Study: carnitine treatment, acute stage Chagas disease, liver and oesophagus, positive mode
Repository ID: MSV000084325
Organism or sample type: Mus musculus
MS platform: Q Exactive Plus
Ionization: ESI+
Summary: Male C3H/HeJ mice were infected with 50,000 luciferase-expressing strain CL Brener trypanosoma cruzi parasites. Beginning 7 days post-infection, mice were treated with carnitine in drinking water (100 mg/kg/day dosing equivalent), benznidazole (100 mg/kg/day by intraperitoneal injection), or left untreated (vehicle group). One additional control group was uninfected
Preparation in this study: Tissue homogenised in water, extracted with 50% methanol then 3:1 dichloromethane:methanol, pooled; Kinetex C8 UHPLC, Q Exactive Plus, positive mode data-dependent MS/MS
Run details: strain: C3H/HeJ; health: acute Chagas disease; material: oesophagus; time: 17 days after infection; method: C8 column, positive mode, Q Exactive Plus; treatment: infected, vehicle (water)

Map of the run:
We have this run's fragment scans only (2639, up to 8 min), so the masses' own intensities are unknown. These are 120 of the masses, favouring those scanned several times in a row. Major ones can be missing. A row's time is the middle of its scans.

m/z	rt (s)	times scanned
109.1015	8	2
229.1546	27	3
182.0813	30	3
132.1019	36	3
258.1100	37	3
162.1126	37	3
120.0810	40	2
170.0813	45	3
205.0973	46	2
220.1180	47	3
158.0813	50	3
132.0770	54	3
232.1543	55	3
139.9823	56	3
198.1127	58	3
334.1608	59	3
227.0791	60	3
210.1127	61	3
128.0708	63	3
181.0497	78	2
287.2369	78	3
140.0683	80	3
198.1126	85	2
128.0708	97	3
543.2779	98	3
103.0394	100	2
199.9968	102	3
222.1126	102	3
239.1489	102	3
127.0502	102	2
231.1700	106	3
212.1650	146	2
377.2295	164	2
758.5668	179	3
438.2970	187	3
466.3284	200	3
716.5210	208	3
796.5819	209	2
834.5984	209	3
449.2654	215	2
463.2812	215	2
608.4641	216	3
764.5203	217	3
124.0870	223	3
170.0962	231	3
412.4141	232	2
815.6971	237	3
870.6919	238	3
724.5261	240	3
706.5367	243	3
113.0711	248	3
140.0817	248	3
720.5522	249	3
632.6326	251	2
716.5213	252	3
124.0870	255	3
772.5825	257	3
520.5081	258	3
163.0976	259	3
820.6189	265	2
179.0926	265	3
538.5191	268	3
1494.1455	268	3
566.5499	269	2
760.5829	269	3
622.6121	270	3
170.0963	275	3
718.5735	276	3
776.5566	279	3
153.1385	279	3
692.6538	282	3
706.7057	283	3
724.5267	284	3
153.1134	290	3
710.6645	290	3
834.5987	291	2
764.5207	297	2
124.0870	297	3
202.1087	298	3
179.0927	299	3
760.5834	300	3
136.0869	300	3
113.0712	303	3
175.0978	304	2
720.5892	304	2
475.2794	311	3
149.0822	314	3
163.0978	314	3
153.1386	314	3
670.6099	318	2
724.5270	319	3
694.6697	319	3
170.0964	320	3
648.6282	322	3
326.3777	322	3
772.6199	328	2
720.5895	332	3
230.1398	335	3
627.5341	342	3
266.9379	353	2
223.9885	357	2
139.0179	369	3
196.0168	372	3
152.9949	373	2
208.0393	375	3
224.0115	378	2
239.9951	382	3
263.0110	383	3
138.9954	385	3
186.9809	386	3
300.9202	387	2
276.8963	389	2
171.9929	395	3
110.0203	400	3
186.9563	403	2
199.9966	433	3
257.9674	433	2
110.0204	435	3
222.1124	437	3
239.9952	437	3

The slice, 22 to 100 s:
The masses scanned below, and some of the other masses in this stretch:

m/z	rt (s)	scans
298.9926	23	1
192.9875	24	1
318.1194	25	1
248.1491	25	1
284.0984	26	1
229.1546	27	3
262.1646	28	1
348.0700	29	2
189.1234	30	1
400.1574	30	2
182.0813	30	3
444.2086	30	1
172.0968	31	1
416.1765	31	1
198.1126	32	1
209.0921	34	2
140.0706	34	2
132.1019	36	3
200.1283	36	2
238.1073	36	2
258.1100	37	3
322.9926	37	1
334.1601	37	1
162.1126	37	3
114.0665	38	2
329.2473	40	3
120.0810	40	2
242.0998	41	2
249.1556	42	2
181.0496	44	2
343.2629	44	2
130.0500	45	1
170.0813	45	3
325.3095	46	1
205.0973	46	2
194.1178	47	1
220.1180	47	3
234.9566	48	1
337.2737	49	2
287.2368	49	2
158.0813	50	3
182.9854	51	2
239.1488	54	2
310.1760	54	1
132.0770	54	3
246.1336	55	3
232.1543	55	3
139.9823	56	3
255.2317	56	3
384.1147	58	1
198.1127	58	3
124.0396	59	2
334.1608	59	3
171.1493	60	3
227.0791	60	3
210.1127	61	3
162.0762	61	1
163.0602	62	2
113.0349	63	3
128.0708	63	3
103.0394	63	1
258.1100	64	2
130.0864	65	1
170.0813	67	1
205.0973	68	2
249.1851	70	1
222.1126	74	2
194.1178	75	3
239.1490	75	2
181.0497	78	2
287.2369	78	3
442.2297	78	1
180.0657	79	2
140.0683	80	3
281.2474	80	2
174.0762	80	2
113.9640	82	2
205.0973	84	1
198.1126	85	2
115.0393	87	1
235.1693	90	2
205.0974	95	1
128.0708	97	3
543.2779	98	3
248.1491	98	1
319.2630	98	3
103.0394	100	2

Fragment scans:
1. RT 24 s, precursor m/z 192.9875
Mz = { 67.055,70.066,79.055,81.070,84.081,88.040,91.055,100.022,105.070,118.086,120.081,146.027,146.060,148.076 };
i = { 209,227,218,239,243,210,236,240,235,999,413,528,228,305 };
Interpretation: Formula: undetermined. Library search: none.

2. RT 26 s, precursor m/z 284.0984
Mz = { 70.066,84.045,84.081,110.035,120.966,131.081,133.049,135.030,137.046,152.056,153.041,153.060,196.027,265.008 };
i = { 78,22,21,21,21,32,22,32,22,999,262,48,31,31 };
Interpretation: Tentative: Guanosine (C10H13N5O5, [M+H]+), Nc1nc2c(ncn2C2OC(CO)C(O)C2O)c(=O)[nH]1, or a close isomer. Could also be 9-pentofuranosyl-9H-purin-6-amine 1-oxide (N=c1c2ncn(C3OC(CO)C(O)C3O)c2ncn1O). Belongs to Nucleosides, nucleotides, and analogues > Purine nucleosides.
Annotated peaks:
  153.041 = C5H5N4O2+ (C5H9NO3 lost)
  152.056 = C5H6N5O+ (C5H8O4 lost)
  135.030 = C5H3N4O+ (C5H11NO4 lost)
  110.035 = C4H4N3O+ (C6H10N2O4 lost)

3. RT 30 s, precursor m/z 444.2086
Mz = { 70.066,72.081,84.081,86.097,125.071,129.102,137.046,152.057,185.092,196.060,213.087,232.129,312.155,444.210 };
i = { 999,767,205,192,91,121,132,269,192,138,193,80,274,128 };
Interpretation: Ion C18H30N5O8+, likely [M+H]+ of C18H29N5O8; structure open. Class: Polypeptides.
Ranked candidates for C18H29N5O8 [M+H]+:
  CC(C)C(NC(=O)C1CCCN1C(=O)C(N)CC(=O)O)C(=O)NC(CC(N)=O)C(=O)O (in silico) (18%)
  none of these (82%)
Annotated peaks:
  444.210 = C18H30N5O8+ (precursor)
  312.155 = C14H22N3O5+ (C4H8N2O3 lost)
  232.129 = C9H18N3O4+
  213.087 = C9H13N2O4+
  196.060 = C9H10NO4+
  185.092 = C8H13N2O3+
  137.046 = C5H5N4O+
  129.102 = C6H13N2O+
  125.071 = C6H9N2O+
  86.097 = C5H12N+
  84.081 = C5H10N+
  72.081 = C4H10N+
  70.066 = C4H8N+

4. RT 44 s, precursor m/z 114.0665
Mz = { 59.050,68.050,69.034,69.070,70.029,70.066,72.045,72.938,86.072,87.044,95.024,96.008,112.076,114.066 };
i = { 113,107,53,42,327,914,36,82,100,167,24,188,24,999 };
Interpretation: Tentative composition C4H8N3O+.

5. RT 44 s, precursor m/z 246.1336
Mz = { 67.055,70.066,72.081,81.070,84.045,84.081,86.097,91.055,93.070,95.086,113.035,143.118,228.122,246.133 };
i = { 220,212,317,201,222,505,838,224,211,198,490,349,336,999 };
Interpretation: Ion C11H20NO5+, likely [M+H]+ of C11H19NO5; structure open. Class: Carboxylic acids and derivatives. A better scan would help confirm this.
Annotated peaks:
  246.133 = C11H20NO5+ (precursor)
  228.122 = C11H18NO4+ (H2O lost)
  95.086 = C7H11+ (C4H9NO5 lost)
  93.070 = C7H9+ (C4H11NO5 lost)
  91.055 = C7H7+
  86.097 = C5H12N+ (C6H8O5 lost)
  84.081 = C5H10N+ (C6H10O5 lost)
  84.045 = C4H6NO+ (C7H14O4 lost)
  81.070 = C6H9+ (C5H11NO5 lost)
  72.081 = C4H10N+ (C7H10O5 lost)
  70.066 = C4H8N+ (C7H12O5 lost)
  67.055 = C5H7+ (C6H13NO5 lost)

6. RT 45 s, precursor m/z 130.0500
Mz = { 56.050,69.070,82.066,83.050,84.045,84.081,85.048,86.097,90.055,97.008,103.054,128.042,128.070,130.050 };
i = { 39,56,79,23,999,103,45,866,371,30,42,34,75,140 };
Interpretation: [M+H]+ of C5H7NO3; probably Pyroglutamic acid, O=C1CCC(C(=O)O)N1 or a near isomer. Class: Carboxylic acids and derivatives.
Ranked candidates for C5H7NO3 [M+H]+:
  Pyroglutamic acid, O=C1CCC(C(=O)O)N1 (38%)
  4-hydroxy-2,3-dihydro-1H-pyrrole-2-carboxylic acid, O=C(O)C1CC(O)=CN1 (3%)
  none of these (59%)
Annotated peaks:
  130.050 = C5H8NO3+ (precursor)
  84.045 = C4H6NO+ (CH2O2 lost)

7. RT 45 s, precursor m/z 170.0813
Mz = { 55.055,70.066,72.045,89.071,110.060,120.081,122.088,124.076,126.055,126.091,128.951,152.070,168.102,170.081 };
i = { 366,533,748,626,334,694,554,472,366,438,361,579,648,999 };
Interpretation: Ion formula C8H12NO3+; adduct and structure open. A better scan would help confirm this.
Ranked candidates for C8H11NO3 [M+H]+:
  pyridoxine, Cc1ncc(CO)c(CO)c1O (14%)
  none of these (86%)
Annotated peaks:
  170.081 = C8H12NO3+ (precursor)
  152.070 = C8H10NO2+ (H2O lost)
  126.091 = C7H12NO+ (CO2 lost)
  126.055 = C6H8NO2+ (C2H4O lost)
  124.076 = C7H10NO+ (CH2O2 lost)
  110.060 = C6H8NO+ (C2H4O2 lost)
  72.045 = C3H6NO+ (C5H6O2 lost)
  70.066 = C4H8N+ (C4H4O3 lost)
  55.055 = C4H7+ (C4H5NO3 lost)

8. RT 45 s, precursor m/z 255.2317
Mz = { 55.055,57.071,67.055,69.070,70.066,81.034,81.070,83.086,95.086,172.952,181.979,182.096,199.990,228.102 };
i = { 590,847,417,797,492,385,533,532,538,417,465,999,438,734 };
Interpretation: Fragments with one fitting formula: 95.086 C7H11+, 83.086 C6H11+, 81.070 C6H9+, 69.070 C5H9+, 67.055 C5H7+, 57.071 C4H9+, 55.055 C4H7+. Formula: undetermined. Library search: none.

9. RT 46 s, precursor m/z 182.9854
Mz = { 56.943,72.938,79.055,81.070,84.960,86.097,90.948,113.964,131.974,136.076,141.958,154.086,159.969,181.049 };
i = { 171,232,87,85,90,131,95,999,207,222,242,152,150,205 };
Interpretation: Probably not a sample metabolite as such: iron adduct ion, FeC5H7N2O2+.

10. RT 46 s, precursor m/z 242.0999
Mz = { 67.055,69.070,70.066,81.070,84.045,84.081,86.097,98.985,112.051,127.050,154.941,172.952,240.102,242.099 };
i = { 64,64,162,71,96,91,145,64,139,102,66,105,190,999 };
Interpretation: Ion C9H17NNaO5+, likely [M+Na]+ of C9H17NO5; structure open.
Ranked candidates for C9H17NO5 [M+Na]+:
  pantothenic acid, CC(C)(CO)C(O)C(=O)NCCC(=O)O (18%)
  none of these (82%)
Annotated peaks:
  242.099 = C9H17NNaO5+ (precursor)
  86.097 = C5H12N+ (C4H5NaO5 lost)
  84.081 = C5H10N+ (C4H7NaO5 lost)
  84.045 = C4H6NO+ (C5H11NaO4 lost)
  81.070 = C6H9+ (C3H8NNaO5 lost)
  70.066 = C4H8N+ (C5H9NaO5 lost)
  69.070 = C5H9+ (C4H8NNaO5 lost)
  67.055 = C5H7+ (C4H10NNaO5 lost)

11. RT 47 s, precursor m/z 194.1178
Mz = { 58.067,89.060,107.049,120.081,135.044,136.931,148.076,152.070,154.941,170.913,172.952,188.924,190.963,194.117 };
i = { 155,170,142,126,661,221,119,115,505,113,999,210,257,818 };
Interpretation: Ion formula C11H16NO2+; adduct and structure open. A better scan would help confirm this.

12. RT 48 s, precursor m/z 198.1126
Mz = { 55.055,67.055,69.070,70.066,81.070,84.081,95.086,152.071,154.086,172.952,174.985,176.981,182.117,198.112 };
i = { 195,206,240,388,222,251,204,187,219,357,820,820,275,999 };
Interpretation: Ion formula C10H16NO3+; adduct and structure open.
Ranked candidates for C10H12O3 [M+NH4]+:
  Coniferyl alcohol, COc1cc(C=CCO)ccc1O (11%)
  none of these (89%)
Annotated peaks:
  198.112 = C10H16NO3+ (precursor)
  154.086 = C8H12NO2+ (C2H4O lost)
  152.071 = C8H10NO2+ (C2H6O lost)
  95.086 = C7H11+ (C3H5NO3 lost)
  84.081 = C5H10N+ (C5H6O3 lost)
  81.070 = C6H9+ (C4H7NO3 lost)
  70.066 = C4H8N+ (C6H8O3 lost)
  69.070 = C5H9+ (C5H7NO3 lost)
  67.055 = C5H7+ (C5H9NO3 lost)
  55.055 = C4H7+ (C6H9NO3 lost)

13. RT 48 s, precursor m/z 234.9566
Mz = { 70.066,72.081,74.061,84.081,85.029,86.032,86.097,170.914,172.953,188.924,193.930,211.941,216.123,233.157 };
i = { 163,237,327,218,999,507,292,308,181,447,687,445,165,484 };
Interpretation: Reads as inorganic or metal-containing ion. A better scan would help confirm this.

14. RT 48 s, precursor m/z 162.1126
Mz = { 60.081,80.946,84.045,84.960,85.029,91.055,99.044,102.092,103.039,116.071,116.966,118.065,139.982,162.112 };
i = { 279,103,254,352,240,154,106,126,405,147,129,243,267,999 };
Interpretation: Tentative composition C7H16NO3+. Class: Organonitrogen compounds.
Annotated peaks:
  162.112 = C7H16NO3+ (precursor)
  116.071 = C5H10NO2+ (C2H6O lost)
  103.039 = C4H7O3+ (C3H9N lost)
  102.092 = C5H12NO+ (C2H4O2 lost)
  99.044 = C5H7O2+
  91.055 = C7H7+
  85.029 = C4H5O2+
  84.045 = C4H6NO+
  60.081 = C3H10N+ (C4H6O3 lost)

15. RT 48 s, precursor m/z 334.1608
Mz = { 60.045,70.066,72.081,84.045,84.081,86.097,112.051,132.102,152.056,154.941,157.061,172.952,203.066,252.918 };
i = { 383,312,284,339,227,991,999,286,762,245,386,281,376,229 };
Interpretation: Ion C13H24N3O7+, likely [M+H]+ of C13H23N3O7; structure open. Class: Polypeptides.
Ranked candidates for C13H23N3O7 [M+H]+:
  Ser-Asp-Ile, CCC(C)C(NC(=O)C(CC(=O)O)NC(=O)C(N)CO)C(=O)O (28%)
  Ser-Asp-Leu, CC(C)CC(NC(=O)C(CC(=O)O)NC(=O)C(N)CO)C(=O)O (4%)
  none of these (68%)
Annotated peaks:
  203.066 = C7H11N2O5+ (C6H13NO2 lost)
  157.061 = C6H9N2O3+ (C7H15NO4 lost)
  152.056 = C4H10NO5+ (C9H14N2O2 lost)
  132.102 = C6H14NO2+
  112.051 = C4H6N3O+
  86.097 = C5H12N+
  84.081 = C5H10N+
  84.045 = C4H6NO+
  72.081 = C4H10N+
  70.066 = C4H8N+
  60.045 = C2H6NO+

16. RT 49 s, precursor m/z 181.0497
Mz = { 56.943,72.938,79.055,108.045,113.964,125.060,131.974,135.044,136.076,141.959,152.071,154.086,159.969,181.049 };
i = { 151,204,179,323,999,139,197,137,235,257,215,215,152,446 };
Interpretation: Tentative composition C9H9O4+. This spectrum alone may not be enough to confirm it. Some main peaks are unassigned, so the spectrum may be mixed.

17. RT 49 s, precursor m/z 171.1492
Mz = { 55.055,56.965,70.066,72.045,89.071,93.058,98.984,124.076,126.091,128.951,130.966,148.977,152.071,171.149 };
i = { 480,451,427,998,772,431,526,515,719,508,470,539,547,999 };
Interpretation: Ion C9H19N2O+, likely [M+H]+ of C9H18N2O; structure open.

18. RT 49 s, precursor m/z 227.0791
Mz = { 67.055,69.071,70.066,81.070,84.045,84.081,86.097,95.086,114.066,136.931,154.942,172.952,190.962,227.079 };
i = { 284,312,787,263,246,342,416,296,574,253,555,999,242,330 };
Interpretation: Tentative composition C11H12N2NaO2+. This spectrum alone may not be enough to confirm it.

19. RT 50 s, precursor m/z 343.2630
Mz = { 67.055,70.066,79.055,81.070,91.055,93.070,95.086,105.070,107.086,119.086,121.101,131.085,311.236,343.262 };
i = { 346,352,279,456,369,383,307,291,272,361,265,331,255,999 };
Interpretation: Fragments with one fitting formula: 131.085 C10H11+, 121.101 C9H13+, 119.086 C9H11+, 107.086 C8H11+, 105.070 C8H9+, 95.086 C7H11+, 93.070 C7H9+, 91.055 C7H7+, 81.070 C6H9+, 79.055 C6H7+, 70.066 C4H8N+, 67.055 C5H7+. Formula: undetermined. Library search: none.

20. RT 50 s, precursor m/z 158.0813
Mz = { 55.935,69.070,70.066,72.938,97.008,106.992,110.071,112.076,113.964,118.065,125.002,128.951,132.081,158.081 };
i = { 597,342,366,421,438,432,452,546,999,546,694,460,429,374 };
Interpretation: Tentative composition C7H12NO3+. This spectrum alone may not be enough to confirm it. Some main peaks are unassigned, so the spectrum may be mixed.

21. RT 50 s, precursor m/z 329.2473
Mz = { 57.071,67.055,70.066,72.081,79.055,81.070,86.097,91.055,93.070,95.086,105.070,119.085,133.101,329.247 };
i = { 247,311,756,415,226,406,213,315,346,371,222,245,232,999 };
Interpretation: Fragments with one fitting formula: 133.101 C10H13+, 119.085 C9H11+, 105.070 C8H9+, 95.086 C7H11+, 93.070 C7H9+, 91.055 C7H7+, 86.097 C5H12N+, 81.070 C6H9+, 79.055 C6H7+, 72.081 C4H10N+, 70.066 C4H8N+, 67.055 C5H7+, 57.071 C4H9+. Formula: undetermined. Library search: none.

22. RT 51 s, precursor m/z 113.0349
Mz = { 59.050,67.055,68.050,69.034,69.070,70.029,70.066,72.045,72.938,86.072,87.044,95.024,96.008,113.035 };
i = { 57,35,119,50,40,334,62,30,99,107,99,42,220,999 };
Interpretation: [M+H]+ of C4H4N2O2; best candidate, uncertain: Uracil, O=c1cc[nH]c(=O)[nH]1.

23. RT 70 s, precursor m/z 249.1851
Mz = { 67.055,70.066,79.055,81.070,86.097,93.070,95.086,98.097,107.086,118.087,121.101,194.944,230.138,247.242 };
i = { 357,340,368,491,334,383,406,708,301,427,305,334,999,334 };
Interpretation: Fragments with one fitting formula: 121.101 C9H13+, 107.086 C8H11+, 98.097 C6H12N+, 95.086 C7H11+, 93.070 C7H9+, 86.097 C5H12N+, 81.070 C6H9+, 79.055 C6H7+, 70.066 C4H8N+, 67.055 C5H7+. Formula: undetermined. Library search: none.

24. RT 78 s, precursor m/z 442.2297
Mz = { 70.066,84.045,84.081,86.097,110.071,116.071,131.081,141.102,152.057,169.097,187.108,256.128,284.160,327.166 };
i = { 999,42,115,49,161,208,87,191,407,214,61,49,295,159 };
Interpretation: Ion C19H32N5O7+, likely [M+H]+ of C19H31N5O7; structure open. Class: Polypeptides.
Ranked candidates for C19H31N5O7 [M+H]+:
  CC(NC(=O)C1CCCN1C(=O)C(C)NC(=O)C(N)CO)C(=O)N1CCCC1C(=O)O (in silico) (18%)
  none of these (82%)
Annotated peaks:
  327.166 = C14H23N4O5+ (C5H9NO2 lost)
  284.160 = C13H22N3O4+ (C6H10N2O3 lost)
  187.108 = C8H15N2O3+
  169.097 = C8H13N2O2+
  141.102 = C7H13N2O+
  131.081 = C5H11N2O2+
  116.071 = C5H10NO2+
  110.071 = C5H8N3+
  86.097 = C5H12N+
  84.081 = C5H10N+
  84.045 = C4H6NO+
  70.066 = C4H8N+

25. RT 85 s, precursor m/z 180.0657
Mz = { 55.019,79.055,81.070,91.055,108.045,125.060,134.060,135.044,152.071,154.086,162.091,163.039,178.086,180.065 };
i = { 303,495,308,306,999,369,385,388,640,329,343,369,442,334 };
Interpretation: Tentative composition C9H10NO3+.
Annotated peaks:
  180.065 = C9H10NO3+ (precursor)
  163.039 = C9H7O3+ (NH3 lost)
  152.071 = C8H10NO2+ (CO lost)
  135.044 = C8H7O2+ (CH3NO lost)
  134.060 = C8H8NO+ (CH2O2 lost)
  125.060 = C7H9O2+ (C2HNO lost)
  108.045 = C6H6NO+ (C3H4O2 lost)
  91.055 = C7H7+ (C2H3NO3 lost)
  81.070 = C6H9+ (C3HNO3 lost)
  79.055 = C6H7+ (C3H3NO3 lost)
  55.019 = C3H3O+ (C6H7NO2 lost)

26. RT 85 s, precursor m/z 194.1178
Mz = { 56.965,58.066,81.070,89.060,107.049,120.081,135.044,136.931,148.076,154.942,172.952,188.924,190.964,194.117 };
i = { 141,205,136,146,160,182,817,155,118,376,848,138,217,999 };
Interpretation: Ion C11H16NO2+, likely [M+H]+ of C11H15NO2; structure open.
Annotated peaks:
  194.117 = C11H16NO2+ (precursor)
  148.076 = C9H10NO+ (C2H6O lost)
  135.044 = C8H7O2+ (C3H9N lost)
  120.081 = C8H10N+ (C3H6O2 lost)
  107.049 = C7H7O+ (C4H9NO lost)
  81.070 = C6H9+ (C5H7NO2 lost)
  58.066 = C3H8N+ (C8H8O2 lost)

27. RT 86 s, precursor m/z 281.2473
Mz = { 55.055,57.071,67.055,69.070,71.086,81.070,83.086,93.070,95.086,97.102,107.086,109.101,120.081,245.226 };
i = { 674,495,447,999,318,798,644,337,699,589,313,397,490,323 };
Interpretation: Losses from the precursor: 2 H2O to 245.226. Fragments with one fitting formula: 109.101 C8H13+, 107.086 C8H11+, 97.102 C7H13+, 95.086 C7H11+, 93.070 C7H9+, 83.086 C6H11+, 81.070 C6H9+, 71.086 C5H11+, 69.070 C5H9+, 67.055 C5H7+, 57.071 C4H9+, 55.055 C4H7+. Formula: undetermined. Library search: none.

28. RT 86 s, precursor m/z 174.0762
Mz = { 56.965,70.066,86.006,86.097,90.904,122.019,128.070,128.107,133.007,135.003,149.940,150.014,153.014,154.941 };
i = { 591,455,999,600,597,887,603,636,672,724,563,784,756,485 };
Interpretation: Tentative composition C7H12NO4+. A better scan would help confirm this. Some main peaks are unassigned, so the spectrum may be mixed.

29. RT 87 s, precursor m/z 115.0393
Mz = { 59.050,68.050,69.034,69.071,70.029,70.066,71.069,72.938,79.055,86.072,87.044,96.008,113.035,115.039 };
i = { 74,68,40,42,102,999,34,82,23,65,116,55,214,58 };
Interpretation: Losses from the precursor: CO to 87.044. Fragments with one fitting formula: 87.044 C4H7O2+, 70.029 C3H4NO+, 59.050 C3H7O+. Formula: undetermined. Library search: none.

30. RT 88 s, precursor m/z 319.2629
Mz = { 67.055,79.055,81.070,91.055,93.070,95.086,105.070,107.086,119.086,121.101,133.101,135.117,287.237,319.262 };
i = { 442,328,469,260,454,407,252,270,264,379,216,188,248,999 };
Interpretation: Losses from the precursor: CH4O to 287.237. Fragments with one fitting formula: 135.117 C10H15+, 133.101 C10H13+, 121.101 C9H13+, 119.086 C9H11+, 107.086 C8H11+, 105.070 C8H9+, 95.086 C7H11+, 93.070 C7H9+, 91.055 C7H7+, 81.070 C6H9+, 79.055 C6H7+, 67.055 C5H7+. Formula: undetermined. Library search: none.

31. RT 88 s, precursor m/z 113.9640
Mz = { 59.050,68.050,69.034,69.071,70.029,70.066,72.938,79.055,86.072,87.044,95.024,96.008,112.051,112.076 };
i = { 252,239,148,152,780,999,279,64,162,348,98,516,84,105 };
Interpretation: Probably not a sample metabolite as such: iron adduct ion, FeC2H4NO+. A better scan would help confirm this.

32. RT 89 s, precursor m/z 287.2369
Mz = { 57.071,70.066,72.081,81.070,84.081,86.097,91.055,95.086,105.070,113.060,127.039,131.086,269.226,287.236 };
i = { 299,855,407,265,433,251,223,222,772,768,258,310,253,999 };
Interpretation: Fragments with one fitting formula: 131.086 C10H11+, 105.070 C8H9+, 95.086 C7H11+, 91.055 C7H7+, 86.097 C5H12N+, 84.081 C5H10N+, 81.070 C6H9+, 72.081 C4H10N+, 70.066 C4H8N+, 57.071 C4H9+. Formula: undetermined. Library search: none.

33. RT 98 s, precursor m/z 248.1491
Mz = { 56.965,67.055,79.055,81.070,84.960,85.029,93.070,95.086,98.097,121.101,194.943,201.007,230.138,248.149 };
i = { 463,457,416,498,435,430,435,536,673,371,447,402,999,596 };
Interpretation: Tentative composition C11H22NO5+.
Annotated peaks:
  248.149 = C11H22NO5+ (precursor)
  230.138 = C11H20NO4+ (H2O lost)
  121.101 = C9H13+
  95.086 = C7H11+ (C4H11NO5 lost)
  93.070 = C7H9+
  85.029 = C4H5O2+ (C7H17NO3 lost)
  81.070 = C6H9+ (C5H13NO5 lost)
  79.055 = C6H7+
  67.055 = C5H7+ (C6H15NO5 lost)

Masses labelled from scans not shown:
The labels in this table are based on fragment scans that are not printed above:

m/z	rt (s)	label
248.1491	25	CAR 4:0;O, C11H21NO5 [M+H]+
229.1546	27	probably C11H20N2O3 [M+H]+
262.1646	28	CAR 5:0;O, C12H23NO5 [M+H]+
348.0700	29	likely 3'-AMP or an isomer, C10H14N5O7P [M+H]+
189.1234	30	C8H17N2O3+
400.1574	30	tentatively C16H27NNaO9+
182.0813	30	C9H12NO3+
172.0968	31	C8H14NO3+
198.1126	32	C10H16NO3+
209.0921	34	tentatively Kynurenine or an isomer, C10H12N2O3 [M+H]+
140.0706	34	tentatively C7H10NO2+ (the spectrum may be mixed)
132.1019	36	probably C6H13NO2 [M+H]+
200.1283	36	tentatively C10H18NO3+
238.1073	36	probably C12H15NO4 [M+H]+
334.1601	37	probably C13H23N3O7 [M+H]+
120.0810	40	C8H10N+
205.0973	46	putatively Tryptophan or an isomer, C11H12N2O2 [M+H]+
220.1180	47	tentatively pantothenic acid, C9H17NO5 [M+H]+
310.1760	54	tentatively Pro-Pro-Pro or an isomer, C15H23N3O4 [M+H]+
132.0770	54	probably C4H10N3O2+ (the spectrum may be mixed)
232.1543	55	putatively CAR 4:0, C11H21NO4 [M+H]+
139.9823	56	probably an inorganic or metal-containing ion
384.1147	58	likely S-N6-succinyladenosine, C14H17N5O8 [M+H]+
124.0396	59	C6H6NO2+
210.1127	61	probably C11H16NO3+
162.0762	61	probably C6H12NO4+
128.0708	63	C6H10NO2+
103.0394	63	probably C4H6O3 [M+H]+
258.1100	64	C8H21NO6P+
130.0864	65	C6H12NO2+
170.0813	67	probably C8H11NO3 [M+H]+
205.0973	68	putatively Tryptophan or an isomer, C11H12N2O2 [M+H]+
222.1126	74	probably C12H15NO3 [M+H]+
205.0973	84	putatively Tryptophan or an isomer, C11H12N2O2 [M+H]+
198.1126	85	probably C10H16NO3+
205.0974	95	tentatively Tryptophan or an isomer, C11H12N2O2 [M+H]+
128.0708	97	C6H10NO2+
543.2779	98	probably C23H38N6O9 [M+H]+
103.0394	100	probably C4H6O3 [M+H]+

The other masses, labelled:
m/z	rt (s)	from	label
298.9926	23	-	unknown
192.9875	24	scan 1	unknown
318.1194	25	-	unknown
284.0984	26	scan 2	tentatively Guanosine or an isomer, C10H13N5O5 [M+H]+
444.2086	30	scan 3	probably C18H29N5O8 [M+H]+
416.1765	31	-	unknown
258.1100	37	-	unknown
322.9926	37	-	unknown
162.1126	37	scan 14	tentatively C7H16NO3+
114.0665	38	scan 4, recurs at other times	tentatively C4H8N3O+ (perhaps background, or a peak's tail)
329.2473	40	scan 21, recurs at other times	unknown (perhaps background, or a peak's tail)
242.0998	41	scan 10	probably C9H17NO5 [M+Na]+
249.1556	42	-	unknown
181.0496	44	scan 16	tentatively C9H9O4+ (the spectrum may be mixed)
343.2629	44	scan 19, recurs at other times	unknown (perhaps background, or a peak's tail)
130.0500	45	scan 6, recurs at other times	likely Pyroglutamic acid or an isomer, C5H7NO3 [M+H]+ (perhaps background, or a peak's tail)
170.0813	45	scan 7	probably C8H12NO3+
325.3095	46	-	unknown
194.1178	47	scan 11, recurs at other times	probably C11H16NO2+ (perhaps background, or a peak's tail)
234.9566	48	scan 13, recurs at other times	probably an inorganic or metal-containing ion (perhaps background, or a peak's tail)
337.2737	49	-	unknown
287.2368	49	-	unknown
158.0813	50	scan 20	tentatively C7H12NO3+ (the spectrum may be mixed)
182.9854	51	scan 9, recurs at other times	probably an iron adduct ion (perhaps background, or a peak's tail)
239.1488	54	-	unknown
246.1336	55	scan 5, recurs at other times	probably C11H19NO5 [M+H]+ (perhaps background, or a peak's tail)
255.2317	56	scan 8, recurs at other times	unknown (perhaps background, or a peak's tail)
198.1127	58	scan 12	C10H16NO3+
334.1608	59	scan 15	probably C13H23N3O7 [M+H]+
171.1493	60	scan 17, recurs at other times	probably C9H18N2O [M+H]+ (perhaps background, or a peak's tail)
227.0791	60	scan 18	tentatively C11H12N2NaO2+
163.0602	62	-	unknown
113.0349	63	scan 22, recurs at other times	tentatively Uracil, C4H4N2O2 [M+H]+ (perhaps background, or a peak's tail)
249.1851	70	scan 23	unknown
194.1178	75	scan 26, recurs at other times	probably C11H15NO2 [M+H]+ (perhaps background, or a peak's tail)
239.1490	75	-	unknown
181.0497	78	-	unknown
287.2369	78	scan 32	unknown
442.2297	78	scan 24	probably C19H31N5O7 [M+H]+
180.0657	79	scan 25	tentatively C9H10NO3+
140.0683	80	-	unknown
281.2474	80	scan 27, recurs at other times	unknown (perhaps background, or a peak's tail)
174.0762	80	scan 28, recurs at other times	tentatively C7H12NO4+ (the spectrum may be mixed) (perhaps background, or a peak's tail)
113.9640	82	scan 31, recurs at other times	probably an iron adduct ion (perhaps background, or a peak's tail)
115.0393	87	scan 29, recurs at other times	unknown (perhaps background, or a peak's tail)
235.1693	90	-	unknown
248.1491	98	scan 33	tentatively C11H22NO5+
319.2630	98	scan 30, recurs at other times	unknown (perhaps background, or a peak's tail)